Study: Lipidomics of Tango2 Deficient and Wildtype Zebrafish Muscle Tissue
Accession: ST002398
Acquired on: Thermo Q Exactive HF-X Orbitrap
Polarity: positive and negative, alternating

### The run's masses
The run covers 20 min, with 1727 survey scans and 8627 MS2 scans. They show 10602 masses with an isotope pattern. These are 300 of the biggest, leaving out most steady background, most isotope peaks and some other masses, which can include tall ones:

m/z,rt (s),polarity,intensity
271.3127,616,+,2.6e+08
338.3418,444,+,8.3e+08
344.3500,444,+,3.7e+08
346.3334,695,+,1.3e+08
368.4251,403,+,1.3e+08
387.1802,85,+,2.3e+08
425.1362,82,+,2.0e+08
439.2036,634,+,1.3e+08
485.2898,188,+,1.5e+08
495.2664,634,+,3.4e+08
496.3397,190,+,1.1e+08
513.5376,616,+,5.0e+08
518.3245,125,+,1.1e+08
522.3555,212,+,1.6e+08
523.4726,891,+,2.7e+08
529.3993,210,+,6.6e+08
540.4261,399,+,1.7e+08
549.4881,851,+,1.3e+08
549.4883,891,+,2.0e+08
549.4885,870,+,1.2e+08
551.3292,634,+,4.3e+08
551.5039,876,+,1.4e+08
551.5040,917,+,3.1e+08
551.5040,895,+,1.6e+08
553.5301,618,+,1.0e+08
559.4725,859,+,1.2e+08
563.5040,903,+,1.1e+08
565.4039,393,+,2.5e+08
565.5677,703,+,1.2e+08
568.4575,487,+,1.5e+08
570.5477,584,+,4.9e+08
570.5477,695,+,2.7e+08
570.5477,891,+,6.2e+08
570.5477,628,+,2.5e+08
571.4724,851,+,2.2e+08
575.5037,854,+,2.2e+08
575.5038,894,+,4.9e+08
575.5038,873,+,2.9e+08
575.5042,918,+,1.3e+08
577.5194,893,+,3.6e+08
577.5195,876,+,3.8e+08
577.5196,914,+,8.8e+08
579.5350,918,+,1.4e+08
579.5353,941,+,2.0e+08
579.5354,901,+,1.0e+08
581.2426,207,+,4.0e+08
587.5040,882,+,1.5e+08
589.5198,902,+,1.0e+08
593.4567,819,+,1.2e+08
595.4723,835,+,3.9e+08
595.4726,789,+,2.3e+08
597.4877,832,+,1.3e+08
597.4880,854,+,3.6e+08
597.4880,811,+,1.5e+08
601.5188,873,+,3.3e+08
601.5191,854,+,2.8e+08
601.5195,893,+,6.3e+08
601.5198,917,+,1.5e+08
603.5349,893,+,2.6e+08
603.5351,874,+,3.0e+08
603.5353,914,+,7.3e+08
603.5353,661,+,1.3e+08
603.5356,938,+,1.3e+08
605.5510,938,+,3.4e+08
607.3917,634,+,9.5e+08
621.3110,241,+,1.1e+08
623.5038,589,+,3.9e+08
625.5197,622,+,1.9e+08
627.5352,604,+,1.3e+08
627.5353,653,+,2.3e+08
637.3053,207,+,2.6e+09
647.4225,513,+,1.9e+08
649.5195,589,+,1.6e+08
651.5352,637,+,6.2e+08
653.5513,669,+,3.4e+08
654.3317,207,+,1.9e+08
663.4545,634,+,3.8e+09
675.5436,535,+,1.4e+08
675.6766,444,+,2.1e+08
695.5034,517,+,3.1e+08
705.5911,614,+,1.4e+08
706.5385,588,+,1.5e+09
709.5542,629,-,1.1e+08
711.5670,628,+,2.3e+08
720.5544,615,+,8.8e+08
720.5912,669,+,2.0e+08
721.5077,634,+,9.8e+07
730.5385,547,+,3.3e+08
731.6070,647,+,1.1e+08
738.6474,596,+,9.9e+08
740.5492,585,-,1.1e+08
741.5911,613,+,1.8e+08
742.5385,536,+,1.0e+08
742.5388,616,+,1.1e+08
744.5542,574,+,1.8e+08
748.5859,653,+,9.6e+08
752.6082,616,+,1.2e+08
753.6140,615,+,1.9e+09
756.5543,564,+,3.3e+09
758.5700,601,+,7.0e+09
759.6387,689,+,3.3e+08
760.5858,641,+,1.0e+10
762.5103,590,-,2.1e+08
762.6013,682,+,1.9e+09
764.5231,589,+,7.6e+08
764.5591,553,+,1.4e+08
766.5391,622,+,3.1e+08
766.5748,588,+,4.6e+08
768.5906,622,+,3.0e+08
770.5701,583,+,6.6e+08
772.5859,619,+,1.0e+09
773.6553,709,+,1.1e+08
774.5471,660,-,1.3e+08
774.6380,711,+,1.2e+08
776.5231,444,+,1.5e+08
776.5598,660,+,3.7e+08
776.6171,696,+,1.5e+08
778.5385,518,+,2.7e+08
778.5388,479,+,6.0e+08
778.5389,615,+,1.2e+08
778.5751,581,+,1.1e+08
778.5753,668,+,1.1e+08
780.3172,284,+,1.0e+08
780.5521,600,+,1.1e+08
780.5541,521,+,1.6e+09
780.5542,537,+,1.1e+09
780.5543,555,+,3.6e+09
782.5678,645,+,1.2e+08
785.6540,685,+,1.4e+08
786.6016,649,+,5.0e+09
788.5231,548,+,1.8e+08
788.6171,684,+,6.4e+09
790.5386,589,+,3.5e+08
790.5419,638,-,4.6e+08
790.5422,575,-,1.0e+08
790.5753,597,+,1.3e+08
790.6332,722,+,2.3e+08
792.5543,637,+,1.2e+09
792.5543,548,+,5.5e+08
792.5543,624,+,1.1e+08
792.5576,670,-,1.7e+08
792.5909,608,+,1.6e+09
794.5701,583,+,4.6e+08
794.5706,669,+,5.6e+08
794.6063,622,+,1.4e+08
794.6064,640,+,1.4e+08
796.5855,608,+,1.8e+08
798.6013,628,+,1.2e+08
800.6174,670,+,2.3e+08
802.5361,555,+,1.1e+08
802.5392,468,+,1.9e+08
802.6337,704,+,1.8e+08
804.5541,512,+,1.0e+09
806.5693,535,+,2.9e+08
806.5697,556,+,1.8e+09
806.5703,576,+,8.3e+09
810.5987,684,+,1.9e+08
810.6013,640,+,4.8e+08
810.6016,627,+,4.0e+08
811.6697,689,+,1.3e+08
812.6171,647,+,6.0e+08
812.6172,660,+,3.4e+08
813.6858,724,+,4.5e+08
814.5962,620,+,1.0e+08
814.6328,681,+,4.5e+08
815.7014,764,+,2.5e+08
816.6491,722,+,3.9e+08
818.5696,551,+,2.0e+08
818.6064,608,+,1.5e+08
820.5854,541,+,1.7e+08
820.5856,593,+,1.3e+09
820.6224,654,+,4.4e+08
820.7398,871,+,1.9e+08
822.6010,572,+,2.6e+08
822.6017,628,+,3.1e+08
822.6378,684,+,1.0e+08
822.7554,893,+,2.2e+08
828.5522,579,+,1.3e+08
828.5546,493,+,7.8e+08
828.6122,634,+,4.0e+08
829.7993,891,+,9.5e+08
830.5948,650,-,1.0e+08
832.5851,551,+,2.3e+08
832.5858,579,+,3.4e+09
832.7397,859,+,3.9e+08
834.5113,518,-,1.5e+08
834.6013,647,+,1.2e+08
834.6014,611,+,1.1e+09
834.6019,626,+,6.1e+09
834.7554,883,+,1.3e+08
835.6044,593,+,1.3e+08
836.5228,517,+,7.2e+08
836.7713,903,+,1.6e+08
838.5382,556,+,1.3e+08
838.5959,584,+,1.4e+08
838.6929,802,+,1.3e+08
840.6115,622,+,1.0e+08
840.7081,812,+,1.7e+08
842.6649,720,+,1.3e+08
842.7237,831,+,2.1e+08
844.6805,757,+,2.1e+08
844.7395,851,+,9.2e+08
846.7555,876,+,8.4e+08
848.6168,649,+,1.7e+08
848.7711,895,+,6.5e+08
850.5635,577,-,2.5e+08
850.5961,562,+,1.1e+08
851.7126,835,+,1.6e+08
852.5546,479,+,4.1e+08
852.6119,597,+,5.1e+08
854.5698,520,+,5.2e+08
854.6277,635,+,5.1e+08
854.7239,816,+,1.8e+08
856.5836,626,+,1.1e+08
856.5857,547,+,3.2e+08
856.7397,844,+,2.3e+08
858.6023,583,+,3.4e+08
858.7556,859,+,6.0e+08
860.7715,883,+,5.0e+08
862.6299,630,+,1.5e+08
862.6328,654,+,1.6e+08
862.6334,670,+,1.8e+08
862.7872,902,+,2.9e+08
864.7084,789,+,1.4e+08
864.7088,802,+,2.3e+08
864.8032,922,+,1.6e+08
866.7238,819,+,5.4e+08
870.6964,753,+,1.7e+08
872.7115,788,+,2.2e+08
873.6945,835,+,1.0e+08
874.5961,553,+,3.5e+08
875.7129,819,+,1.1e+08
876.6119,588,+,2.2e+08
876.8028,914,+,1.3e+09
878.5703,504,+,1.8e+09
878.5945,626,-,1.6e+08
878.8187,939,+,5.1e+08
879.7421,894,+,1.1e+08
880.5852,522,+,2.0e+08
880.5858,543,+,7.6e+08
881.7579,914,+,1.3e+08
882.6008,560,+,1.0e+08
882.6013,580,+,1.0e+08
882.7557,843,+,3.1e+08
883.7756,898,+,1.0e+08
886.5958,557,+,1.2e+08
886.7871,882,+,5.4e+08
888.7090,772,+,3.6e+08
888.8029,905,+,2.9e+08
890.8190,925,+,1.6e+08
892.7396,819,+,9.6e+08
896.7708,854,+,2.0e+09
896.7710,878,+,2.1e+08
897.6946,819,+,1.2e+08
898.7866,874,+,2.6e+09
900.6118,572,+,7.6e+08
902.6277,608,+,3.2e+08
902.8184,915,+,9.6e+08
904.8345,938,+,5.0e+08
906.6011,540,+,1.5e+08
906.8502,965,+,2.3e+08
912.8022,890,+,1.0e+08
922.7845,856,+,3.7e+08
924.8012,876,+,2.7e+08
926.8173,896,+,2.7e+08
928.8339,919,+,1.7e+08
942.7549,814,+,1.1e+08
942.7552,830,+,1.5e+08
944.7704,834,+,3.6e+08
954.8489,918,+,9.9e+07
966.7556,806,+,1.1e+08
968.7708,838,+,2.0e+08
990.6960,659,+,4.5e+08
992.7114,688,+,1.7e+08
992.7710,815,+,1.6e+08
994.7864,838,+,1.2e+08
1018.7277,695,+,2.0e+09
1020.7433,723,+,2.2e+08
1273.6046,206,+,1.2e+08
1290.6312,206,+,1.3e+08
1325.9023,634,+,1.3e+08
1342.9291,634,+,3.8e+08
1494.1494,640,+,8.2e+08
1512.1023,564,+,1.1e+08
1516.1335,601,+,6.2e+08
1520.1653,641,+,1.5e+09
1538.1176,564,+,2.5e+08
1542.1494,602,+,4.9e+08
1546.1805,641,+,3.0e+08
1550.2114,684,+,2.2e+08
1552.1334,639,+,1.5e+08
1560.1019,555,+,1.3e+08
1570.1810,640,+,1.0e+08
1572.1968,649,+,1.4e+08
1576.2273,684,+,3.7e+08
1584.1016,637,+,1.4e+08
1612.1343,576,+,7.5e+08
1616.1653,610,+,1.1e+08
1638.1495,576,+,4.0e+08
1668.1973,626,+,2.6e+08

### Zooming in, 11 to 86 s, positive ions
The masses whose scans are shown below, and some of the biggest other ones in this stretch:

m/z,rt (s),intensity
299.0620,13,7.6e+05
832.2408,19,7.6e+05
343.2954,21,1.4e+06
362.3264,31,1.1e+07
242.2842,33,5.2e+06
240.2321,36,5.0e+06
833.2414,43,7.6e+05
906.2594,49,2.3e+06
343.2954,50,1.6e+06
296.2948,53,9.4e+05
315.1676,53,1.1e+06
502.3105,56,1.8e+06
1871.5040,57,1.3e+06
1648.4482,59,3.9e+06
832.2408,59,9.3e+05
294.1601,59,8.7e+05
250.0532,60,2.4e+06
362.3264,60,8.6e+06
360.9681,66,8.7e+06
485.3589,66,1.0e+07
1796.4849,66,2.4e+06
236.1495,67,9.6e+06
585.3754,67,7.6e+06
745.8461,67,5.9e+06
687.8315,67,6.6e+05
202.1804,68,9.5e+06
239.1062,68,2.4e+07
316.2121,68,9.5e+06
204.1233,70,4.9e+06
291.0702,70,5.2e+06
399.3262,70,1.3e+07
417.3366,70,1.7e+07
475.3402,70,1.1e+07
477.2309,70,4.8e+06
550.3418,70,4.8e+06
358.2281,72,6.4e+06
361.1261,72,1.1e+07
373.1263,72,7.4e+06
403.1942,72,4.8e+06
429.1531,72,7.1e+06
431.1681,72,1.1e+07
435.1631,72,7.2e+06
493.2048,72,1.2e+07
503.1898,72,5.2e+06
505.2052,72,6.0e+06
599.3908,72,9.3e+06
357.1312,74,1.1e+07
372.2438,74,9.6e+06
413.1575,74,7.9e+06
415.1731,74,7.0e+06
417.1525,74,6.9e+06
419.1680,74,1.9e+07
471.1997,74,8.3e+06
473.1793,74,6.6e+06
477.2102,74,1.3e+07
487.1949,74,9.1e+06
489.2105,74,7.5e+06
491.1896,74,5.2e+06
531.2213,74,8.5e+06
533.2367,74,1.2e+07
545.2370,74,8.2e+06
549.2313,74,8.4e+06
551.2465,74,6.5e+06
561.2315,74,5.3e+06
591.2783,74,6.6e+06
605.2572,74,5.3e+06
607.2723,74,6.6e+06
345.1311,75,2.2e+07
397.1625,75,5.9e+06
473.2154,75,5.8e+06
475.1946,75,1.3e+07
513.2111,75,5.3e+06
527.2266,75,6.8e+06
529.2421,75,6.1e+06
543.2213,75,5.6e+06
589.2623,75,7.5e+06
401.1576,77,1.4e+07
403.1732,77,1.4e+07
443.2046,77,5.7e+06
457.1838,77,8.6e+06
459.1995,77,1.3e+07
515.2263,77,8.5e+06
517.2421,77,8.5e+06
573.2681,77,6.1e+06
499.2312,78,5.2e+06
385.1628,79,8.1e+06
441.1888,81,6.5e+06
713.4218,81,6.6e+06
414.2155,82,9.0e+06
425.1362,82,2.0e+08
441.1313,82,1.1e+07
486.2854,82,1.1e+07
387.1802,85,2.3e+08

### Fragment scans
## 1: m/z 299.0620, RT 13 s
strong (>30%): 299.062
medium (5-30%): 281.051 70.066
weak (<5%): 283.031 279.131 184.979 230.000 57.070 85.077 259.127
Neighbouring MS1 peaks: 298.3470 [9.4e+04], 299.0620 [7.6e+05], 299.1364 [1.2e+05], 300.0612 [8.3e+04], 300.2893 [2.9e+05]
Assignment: Neutral losses: H2O to 281.051. Fragments with one fitting formula: 85.077 C4H9N2+, 70.066 C4H8N+, 57.070 C4H9+.

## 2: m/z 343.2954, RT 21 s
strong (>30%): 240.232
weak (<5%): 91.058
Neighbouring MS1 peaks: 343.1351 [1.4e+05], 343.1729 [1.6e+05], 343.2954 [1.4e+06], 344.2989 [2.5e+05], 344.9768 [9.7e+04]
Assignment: Ion formula C19H39N2O3+; adduct and structure open. Class: Carboxylic acids and derivatives.
Fragment ions: m/z 240.232 C15H30NO+

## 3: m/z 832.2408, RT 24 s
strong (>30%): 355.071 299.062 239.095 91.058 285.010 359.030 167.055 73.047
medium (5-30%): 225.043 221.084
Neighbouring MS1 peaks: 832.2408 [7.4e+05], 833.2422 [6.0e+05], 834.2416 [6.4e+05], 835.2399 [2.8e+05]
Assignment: Likely siloxane background ion.

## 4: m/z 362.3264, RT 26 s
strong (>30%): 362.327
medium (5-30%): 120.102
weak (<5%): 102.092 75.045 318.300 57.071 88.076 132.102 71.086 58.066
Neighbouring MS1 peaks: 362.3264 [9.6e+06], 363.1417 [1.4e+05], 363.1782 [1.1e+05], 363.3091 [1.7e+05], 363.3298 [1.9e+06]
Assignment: Ion formula C20H44NO4+; adduct and structure open. Class: Organonitrogen compounds.
Fragment ions: m/z 362.327 precursor; m/z 318.300 C18H40NO3+ loss of C2H4O; m/z 132.102 C6H14NO2+; m/z 120.102 C5H14NO2+; m/z 102.092 C5H12NO+; m/z 88.076 C4H10NO+; m/z 75.045 C3H7O2+; m/z 71.086 C5H11+; m/z 58.066 C3H8N+; m/z 57.071 C4H9+

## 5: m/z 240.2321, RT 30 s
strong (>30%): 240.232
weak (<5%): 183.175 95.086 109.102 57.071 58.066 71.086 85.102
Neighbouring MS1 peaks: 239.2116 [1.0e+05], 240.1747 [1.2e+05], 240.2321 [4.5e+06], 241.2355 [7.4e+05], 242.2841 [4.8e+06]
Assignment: Ion formula C15H30NO+; adduct and structure open. May be an in-source fragment.
Fragment ions: m/z 240.232 precursor; m/z 183.175 C12H23O+ loss of C3H7N; m/z 109.102 C8H13+; m/z 95.086 C7H11+; m/z 85.102 C6H13+; m/z 71.086 C5H11+; m/z 58.066 C3H8N+; m/z 57.071 C4H9+

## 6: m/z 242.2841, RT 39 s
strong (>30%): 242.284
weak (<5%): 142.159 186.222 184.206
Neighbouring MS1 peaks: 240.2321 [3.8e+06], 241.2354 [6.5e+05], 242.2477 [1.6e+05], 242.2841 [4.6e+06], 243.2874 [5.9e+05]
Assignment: [M]+ of C16H36N; best candidate, uncertain: Tetrabutylammonium, CCCC[N+](CCCC)(CCCC)CCCC. Class: Organonitrogen compounds.
Fragment ions: m/z 242.284 precursor; m/z 186.222 C12H28N+ loss of C4H8; m/z 142.159 C9H20N+
Candidates for C16H36N [M]+, with the chance of each: 0.54 Tetrabutylammonium, CCCC[N+](CCCC)(CCCC)CCCC; 0.46 not listed

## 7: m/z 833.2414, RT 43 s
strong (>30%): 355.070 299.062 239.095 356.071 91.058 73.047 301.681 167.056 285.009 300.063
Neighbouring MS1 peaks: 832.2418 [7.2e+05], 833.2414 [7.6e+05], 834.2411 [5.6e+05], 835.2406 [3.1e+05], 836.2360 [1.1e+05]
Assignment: Likely siloxane background ion.

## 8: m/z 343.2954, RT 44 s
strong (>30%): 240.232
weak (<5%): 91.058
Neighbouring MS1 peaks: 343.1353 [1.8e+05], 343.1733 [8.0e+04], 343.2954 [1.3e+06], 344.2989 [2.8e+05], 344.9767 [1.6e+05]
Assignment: Ion formula C19H39N2O3+; adduct and structure open. Class: Carboxylic acids and derivatives.
Fragment ions: m/z 240.232 C15H30NO+

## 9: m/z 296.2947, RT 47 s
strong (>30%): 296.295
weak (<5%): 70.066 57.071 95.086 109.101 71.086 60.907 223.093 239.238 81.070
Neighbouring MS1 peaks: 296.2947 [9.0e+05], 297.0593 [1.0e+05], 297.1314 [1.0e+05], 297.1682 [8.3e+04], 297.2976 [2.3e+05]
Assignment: Ion formula C19H38NO+; adduct and structure open.
Fragment ions: m/z 296.295 precursor; m/z 239.238 C16H31O+ loss of C3H7N; m/z 109.101 C8H13+; m/z 95.086 C7H11+; m/z 81.070 C6H9+; m/z 71.086 C5H11+; m/z 70.066 C4H8N+; m/z 57.071 C4H9+

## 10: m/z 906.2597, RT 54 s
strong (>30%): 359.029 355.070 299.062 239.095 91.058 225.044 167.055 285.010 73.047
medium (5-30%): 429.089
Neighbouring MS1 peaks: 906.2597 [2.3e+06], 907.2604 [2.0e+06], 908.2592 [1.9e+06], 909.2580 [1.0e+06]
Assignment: Likely siloxane background ion.

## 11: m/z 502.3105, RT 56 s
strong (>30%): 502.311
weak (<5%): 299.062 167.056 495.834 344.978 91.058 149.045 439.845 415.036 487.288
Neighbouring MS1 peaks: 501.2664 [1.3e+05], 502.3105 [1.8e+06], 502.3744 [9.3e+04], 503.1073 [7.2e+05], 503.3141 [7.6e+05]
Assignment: Likely siloxane background ion.

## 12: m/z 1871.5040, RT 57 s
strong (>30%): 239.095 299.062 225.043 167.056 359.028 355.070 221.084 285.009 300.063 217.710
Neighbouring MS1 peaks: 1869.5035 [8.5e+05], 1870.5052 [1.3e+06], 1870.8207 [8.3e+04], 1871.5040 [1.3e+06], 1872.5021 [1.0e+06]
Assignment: Likely siloxane background ion.

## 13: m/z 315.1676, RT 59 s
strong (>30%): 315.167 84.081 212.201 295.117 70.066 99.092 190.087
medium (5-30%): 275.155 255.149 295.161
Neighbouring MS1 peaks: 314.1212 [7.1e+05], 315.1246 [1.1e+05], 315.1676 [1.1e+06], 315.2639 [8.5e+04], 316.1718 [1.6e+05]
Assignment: Neutral losses: HF to 295.161. Fragments with one fitting formula: 99.092 C5H11N2+, 84.081 C5H10N+, 70.066 C4H8N+.

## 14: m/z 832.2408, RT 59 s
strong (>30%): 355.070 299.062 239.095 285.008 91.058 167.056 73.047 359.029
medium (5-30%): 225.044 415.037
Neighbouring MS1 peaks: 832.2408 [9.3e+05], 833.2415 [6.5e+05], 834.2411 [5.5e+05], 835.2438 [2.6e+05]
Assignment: Likely siloxane background ion.

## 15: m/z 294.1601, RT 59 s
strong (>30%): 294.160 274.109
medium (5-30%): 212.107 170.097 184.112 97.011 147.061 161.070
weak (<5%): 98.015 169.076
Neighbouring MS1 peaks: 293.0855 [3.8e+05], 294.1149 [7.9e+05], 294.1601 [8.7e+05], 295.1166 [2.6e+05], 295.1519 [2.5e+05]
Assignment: Ion formula C18H20N3O+; adduct and structure open. Class: Indoles and derivatives.
Fragment ions: m/z 294.160 precursor; m/z 212.107 C14H14NO+ loss of C4H6N2; m/z 184.112 C13H14N+; m/z 170.097 C12H12N+; m/z 169.076 C11H9N2+

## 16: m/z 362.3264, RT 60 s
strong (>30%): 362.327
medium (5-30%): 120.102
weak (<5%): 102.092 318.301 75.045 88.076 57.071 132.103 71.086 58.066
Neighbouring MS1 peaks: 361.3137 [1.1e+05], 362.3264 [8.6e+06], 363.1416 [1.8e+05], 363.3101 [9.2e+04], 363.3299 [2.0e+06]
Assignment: Ion formula C20H44NO4+; adduct and structure open. Class: Organonitrogen compounds.
Fragment ions: m/z 362.327 precursor; m/z 318.301 C18H40NO3+ loss of C2H4O; m/z 132.103 C6H14NO2+; m/z 120.102 C5H14NO2+; m/z 102.092 C5H12NO+; m/z 88.076 C4H10NO+; m/z 75.045 C3H7O2+; m/z 71.086 C5H11+; m/z 58.066 C3H8N+; m/z 57.071 C4H9+

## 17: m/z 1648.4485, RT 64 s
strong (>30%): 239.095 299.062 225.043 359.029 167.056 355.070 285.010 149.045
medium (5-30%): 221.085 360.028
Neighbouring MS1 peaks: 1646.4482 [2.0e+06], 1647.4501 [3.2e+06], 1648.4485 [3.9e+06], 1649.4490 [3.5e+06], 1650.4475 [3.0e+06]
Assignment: Likely siloxane background ion.

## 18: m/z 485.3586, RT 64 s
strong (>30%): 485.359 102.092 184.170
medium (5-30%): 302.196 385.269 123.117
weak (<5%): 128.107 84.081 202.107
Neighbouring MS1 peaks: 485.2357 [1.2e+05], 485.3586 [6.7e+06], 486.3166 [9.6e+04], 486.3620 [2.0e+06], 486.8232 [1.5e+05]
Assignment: C26H49N2O6+; most likely C26H48N2O6 as [M+H]+. No structure assigned. Class: Piperidines.
Fragment ions: m/z 485.359 precursor; m/z 385.269 C20H37N2O5+; m/z 302.196 C15H28NO5+; m/z 184.170 C11H22NO+; m/z 128.107 C7H14NO+; m/z 123.117 C9H15+; m/z 102.092 C5H12NO+; m/z 84.081 C5H10N+
Candidates for C26H48N2O6 [M+H]+, with the chance of each: 0.49 CC1(C)CC(OC(=O)CCC(=O)OC2CC(C)(C)N(CCO)C(C)(C)C2)CC(C)(C)N1CCO; 0.05 CCON1C(C)(C)CC(OC(=O)CCC(=O)OC2CC(C)(C)N(OCC)C(C)(C)C2)CC1(C)C; 0.46 not listed

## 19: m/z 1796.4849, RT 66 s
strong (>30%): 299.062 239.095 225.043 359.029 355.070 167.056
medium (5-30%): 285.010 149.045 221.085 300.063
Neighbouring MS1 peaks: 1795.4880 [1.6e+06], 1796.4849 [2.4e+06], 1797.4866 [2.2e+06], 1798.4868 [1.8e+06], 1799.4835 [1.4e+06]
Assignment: Likely siloxane background ion.

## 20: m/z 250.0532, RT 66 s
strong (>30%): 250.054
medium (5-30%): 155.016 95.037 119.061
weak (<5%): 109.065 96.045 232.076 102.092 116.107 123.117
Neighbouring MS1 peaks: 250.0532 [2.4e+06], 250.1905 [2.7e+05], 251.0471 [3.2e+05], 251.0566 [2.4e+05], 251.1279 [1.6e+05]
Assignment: Fragments with one fitting formula: 109.065 C7H9O+, 96.045 C5H6NO+.

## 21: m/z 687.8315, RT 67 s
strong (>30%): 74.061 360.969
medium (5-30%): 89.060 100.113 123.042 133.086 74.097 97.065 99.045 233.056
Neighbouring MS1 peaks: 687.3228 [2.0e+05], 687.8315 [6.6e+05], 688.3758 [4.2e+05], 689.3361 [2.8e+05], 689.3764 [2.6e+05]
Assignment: Fragments with one fitting formula: 100.113 C6H14N+, 99.045 C5H7O2+, 97.065 C6H9O+, 89.060 C4H9O2+, 74.097 C4H12N+, 74.061 C3H8NO+. The spectrum may be mixed.

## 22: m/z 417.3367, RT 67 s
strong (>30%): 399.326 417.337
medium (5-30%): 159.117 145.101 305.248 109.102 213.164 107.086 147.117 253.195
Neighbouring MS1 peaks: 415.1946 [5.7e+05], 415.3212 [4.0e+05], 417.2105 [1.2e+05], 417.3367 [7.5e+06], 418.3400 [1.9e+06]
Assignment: Ion formula C27H45O3+; adduct and structure open. Class: Steroids and steroid derivatives. May be an in-source fragment.
Fragment ions: m/z 417.337 precursor; m/z 399.326 C27H43O2+ loss of H2O; m/z 305.248 C20H33O2+; m/z 213.164 C16H21+; m/z 159.117 C12H15+; m/z 147.117 C11H15+; m/z 145.101 C11H13+; m/z 109.102 C8H13+; m/z 107.086 C8H11+

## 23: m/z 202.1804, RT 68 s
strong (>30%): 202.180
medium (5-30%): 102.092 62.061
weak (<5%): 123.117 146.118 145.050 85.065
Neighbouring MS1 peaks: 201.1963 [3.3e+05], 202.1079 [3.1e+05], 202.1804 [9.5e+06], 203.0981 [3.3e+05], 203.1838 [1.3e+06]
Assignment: [M+H]+ of C11H23NO2, probably 4-Hydroxy-1-(2-hydroxyethyl)-2,2,6,6-tetramethylpiperidine, CC1(C)CC(O)CC(C)(C)N1CCO. Class: Piperidines.
Fragment ions: m/z 202.180 precursor; m/z 146.118 C7H16NO2+ loss of C4H8; m/z 123.117 C9H15+; m/z 102.092 C5H12NO+; m/z 85.065 C5H9O+; m/z 62.061 C2H8NO+
Candidates for C11H23NO2 [M+H]+, with the chance of each: 0.78 4-Hydroxy-1-(2-hydroxyethyl)-2,2,6,6-tetramethylpiperidine, CC1(C)CC(O)CC(C)(C)N1CCO; 0.04 1-(2-hydroxyethyl)-2,2,5,6-tetramethylpiperidin-4-ol, CC1C(O)CC(C)(C)N(CCO)C1C; 0.04 1-(2-hydroxyethyl)-2,2,5,5-tetramethylpiperidin-4-ol, CC1(C)CN(CCO)C(C)(C)CC1O; 0.14 not listed

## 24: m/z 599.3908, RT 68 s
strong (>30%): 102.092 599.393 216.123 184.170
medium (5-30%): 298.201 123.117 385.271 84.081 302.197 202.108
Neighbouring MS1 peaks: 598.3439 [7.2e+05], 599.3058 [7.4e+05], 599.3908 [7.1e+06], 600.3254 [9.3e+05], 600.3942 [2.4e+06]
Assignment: Fragments with one fitting formula: 123.117 C9H15+, 102.092 C5H12NO+, 84.081 C5H10N+. Candidate ion formulas, none certain: C31H55N2O9+ 0.48.

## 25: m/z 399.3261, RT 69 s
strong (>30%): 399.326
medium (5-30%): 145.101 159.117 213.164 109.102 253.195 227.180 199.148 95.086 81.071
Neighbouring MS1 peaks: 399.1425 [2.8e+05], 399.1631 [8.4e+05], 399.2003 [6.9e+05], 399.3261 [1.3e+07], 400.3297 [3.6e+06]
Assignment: Appears at about the same time as scan 22, whose fragments include this mass, so it may be a piece formed before the scan. From this scan alone: Ion formula C27H43O2+; adduct and structure open. Class: Steroids and steroid derivatives. May be an in-source fragment.
Fragment ions: m/z 399.326 precursor; m/z 253.195 C19H25+; m/z 227.180 C17H23+; m/z 213.164 C16H21+; m/z 199.148 C15H19+; m/z 159.117 C12H15+; m/z 145.101 C11H13+; m/z 109.102 C8H13+; m/z 95.086 C7H11+; m/z 81.071 C6H9+

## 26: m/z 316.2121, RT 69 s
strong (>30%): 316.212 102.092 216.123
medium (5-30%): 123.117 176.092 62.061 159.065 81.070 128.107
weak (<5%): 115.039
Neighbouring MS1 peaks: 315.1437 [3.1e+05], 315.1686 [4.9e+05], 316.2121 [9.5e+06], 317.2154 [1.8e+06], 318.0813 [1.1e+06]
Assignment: [M+H]+ of C16H29NO5; a weak lead is COC(=O)CCC(=O)OCCN1C(C)(C)CC(O)CC1(C)C or something close to it.
Fragment ions: m/z 316.212 precursor; m/z 216.123 C10H18NO4+; m/z 176.092 C7H14NO4+; m/z 159.065 C7H11O4+; m/z 128.107 C7H14NO+; m/z 123.117 C9H15+; m/z 115.039 C5H7O3+; m/z 102.092 C5H12NO+; m/z 81.070 C6H9+; m/z 62.061 C2H8NO+
Candidates for C16H29NO5 [M+H]+, with the chance of each: 0.32 COC(=O)CCC(=O)OCCN1C(C)(C)CC(O)CC1(C)C; 0.06 C=C(CC(=O)OC)OOCCN1C(C)(C)CC(O)CC1(C)C; 0.05 COC(=O)CCC(=O)OCCN1C(C)(C)CCC(O)C1(C)C; 0.03 COC(=O)CCC(=O)OC1CC(C)(C)N(CCO)C(C)(C)C1 (in silico); 0.54 not listed

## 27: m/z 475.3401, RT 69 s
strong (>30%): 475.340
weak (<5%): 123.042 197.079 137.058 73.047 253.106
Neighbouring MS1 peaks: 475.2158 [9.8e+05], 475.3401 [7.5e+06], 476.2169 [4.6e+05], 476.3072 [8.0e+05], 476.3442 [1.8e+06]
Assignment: [M+Na]+ of C27H48O5; probably Latimerol, CC(CCCC(CO)CO)C1CCC2C3C(O)CC4CC(O)CCC4(C)C3CC(O)C12C or a near isomer. Class: Steroids and steroid derivatives. This ion alone may not settle the call.
Fragment ions: m/z 475.340 precursor; m/z 253.106 C11H18NaO5+; m/z 197.079 C8H14NaO4+; m/z 137.058 C6H10NaO2+; m/z 123.042 C5H8NaO2+

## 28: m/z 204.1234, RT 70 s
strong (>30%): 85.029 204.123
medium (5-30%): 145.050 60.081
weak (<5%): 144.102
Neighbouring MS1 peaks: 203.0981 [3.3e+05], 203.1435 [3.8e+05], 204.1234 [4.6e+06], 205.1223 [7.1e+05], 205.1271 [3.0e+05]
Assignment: Ion formula C9H18NO4+; adduct and structure open. Class: Carboxylic acids and derivatives.
Fragment ions: m/z 204.123 precursor; m/z 145.050 C6H9O4+ loss of C3H9N; m/z 144.102 C7H14NO2+ loss of C2H4O2; m/z 85.029 C4H5O2+; m/z 60.081 C3H10N+

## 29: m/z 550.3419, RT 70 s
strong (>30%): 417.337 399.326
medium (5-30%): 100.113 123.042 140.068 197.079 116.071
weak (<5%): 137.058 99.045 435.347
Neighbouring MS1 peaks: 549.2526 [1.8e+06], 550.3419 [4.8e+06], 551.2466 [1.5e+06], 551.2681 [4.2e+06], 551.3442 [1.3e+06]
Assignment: Ion formula C27H52NO8S+; adduct and structure open.

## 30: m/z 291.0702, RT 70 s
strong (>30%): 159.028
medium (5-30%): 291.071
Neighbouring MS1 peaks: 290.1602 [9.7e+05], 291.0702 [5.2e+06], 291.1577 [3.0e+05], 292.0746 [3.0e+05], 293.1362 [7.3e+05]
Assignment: [M+Na]+ of C10H12N4O5, probably Inosine, O=c1nc[nH]c2c1ncn2C1OC(CO)C(O)C1O. Class: Purine nucleosides. A better scan would help confirm this.
Fragment ions: m/z 291.071 precursor; m/z 159.028 C5H4N4NaO+
Candidates for C10H12N4O5 [M+Na]+, with the chance of each: 0.84 Inosine, O=c1nc[nH]c2c1ncn2C1OC(CO)C(O)C1O; 0.16 not listed

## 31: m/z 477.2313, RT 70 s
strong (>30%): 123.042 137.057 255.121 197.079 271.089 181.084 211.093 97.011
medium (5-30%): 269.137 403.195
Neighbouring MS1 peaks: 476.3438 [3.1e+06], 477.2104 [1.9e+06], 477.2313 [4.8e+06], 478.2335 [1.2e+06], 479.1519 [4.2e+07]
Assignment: No confident match or formula.

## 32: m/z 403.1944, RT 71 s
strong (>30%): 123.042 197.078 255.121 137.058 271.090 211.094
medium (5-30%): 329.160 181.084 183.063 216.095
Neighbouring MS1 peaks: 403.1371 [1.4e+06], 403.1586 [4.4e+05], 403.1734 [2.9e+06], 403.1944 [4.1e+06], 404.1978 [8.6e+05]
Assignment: C17H32NaO9+; most likely C17H32O9 as [M+Na]+. No structure assigned. The spectrum may be mixed.
Fragment ions: m/z 255.121 C11H20NaO5+; m/z 211.094 C9H16NaO4+; m/z 197.078 C8H14NaO4+; m/z 183.063 C7H12NaO4+; m/z 181.084 C8H14NaO3+; m/z 137.058 C6H10NaO2+; m/z 123.042 C5H8NaO2+

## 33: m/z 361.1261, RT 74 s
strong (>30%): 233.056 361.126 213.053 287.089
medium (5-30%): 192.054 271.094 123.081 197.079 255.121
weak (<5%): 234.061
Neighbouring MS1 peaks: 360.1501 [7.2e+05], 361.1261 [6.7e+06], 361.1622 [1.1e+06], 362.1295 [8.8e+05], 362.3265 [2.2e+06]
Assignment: Unassigned.

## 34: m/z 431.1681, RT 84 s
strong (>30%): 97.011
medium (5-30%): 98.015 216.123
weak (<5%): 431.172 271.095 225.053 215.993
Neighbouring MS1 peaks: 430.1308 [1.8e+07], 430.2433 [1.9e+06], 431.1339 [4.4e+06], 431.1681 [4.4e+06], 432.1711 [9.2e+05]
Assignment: Candidate ion formulas, none certain: C19H31N2O5S2+ 0.11. The spectrum may be mixed.

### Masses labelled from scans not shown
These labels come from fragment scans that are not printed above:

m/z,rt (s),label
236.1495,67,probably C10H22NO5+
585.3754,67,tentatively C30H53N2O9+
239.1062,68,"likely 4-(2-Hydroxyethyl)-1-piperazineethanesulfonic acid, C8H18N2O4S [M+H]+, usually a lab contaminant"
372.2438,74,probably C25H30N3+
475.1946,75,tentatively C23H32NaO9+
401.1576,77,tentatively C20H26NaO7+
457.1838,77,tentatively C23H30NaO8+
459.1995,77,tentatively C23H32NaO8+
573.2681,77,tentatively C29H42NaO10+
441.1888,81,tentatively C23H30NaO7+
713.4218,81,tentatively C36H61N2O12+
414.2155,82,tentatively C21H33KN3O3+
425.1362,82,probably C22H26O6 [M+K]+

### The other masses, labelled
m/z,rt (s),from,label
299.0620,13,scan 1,unknown
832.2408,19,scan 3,probably a siloxane background ion
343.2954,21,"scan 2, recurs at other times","C19H39N2O3+ (perhaps background, or a peak's tail)"
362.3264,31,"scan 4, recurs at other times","C20H44NO4+ (perhaps background, or a peak's tail)"
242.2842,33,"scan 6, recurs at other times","tentatively Tetrabutylammonium, C16H36N [M]+, usually a lab contaminant (perhaps background, or a peak's tail)"
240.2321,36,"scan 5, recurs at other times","C15H30NO+ (perhaps background, or a peak's tail)"
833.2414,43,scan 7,probably a siloxane background ion
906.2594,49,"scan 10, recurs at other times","probably a siloxane background ion (perhaps background, or a peak's tail)"
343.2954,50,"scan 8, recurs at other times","C19H39N2O3+ (perhaps background, or a peak's tail)"
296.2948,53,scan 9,C19H38NO+
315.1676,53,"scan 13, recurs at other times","unknown (perhaps background, or a peak's tail)"
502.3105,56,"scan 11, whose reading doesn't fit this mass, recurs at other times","unknown (perhaps background, or a peak's tail)"
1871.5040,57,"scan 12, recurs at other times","probably a siloxane background ion (perhaps background, or a peak's tail)"
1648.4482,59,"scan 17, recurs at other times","probably a siloxane background ion (perhaps background, or a peak's tail)"
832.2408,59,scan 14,probably a siloxane background ion
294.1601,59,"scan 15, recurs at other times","C18H20N3O+ (perhaps background, or a peak's tail)"
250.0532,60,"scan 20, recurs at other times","unknown (perhaps background, or a peak's tail)"
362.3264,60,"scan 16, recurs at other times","C20H44NO4+ (perhaps background, or a peak's tail)"
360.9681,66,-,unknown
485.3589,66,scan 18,probably C26H48N2O6 [M+H]+
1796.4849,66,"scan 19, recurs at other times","probably a siloxane background ion (perhaps background, or a peak's tail)"
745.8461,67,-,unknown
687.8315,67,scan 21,unknown
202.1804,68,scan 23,"likely 4-Hydroxy-1-(2-hydroxyethyl)-2,2,6,6-tetramethylpiperidine, C11H23NO2 [M+H]+, usually a lab contaminant"
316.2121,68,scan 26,"tentatively COC(=O)CCC(=O)OCCN1C(C)(C)CC(O)CC1(C)C or an isomer, C16H29NO5 [M+H]+, usually a lab contaminant"
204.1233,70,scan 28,C9H18NO4+
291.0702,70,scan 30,"likely Inosine, C10H12N4O5 [M+Na]+"
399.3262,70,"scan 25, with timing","C27H43O2+, probably an in-source fragment of the molecule that gives 417.3366 (C27H45O3+)"
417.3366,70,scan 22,C27H45O3+
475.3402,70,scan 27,"likely Latimerol or an isomer, C27H48O5 [M+Na]+"
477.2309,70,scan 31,unknown
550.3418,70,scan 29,probably C27H52NO8S+
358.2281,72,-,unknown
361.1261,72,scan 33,unknown
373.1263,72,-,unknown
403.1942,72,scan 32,probably C17H32O9 [M+Na]+ (the spectrum may be mixed)
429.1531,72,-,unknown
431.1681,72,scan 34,unknown
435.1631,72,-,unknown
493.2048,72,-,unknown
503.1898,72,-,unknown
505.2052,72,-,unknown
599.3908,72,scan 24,unknown
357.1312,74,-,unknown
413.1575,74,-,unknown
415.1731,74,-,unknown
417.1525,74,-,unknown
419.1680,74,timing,probably [M+K]+ of the molecule that gives 403.1942 (C17H32O9)
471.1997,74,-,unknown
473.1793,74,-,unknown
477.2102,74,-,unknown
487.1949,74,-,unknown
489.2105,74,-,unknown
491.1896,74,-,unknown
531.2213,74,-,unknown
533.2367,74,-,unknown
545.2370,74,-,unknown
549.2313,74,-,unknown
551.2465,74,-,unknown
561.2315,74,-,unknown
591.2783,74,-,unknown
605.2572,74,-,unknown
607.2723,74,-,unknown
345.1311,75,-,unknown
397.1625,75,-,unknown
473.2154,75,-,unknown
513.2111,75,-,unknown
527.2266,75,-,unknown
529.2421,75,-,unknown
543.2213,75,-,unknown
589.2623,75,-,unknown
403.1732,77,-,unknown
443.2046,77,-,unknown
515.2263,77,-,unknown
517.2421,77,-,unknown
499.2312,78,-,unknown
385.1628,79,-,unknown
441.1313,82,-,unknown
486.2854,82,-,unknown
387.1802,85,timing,probably [M+H]+ of the molecule that gives 425.1362 (C22H26O6)

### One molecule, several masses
- At 72 s, 2 masses probably come from one molecule, C17H32O9: 403.1942 [M+Na]+ and 419.1680 [M+K]+.
- At 82 s, 2 masses probably come from one molecule, C22H26O6: 425.1362 [M+K]+ and 387.1802 [M+H]+.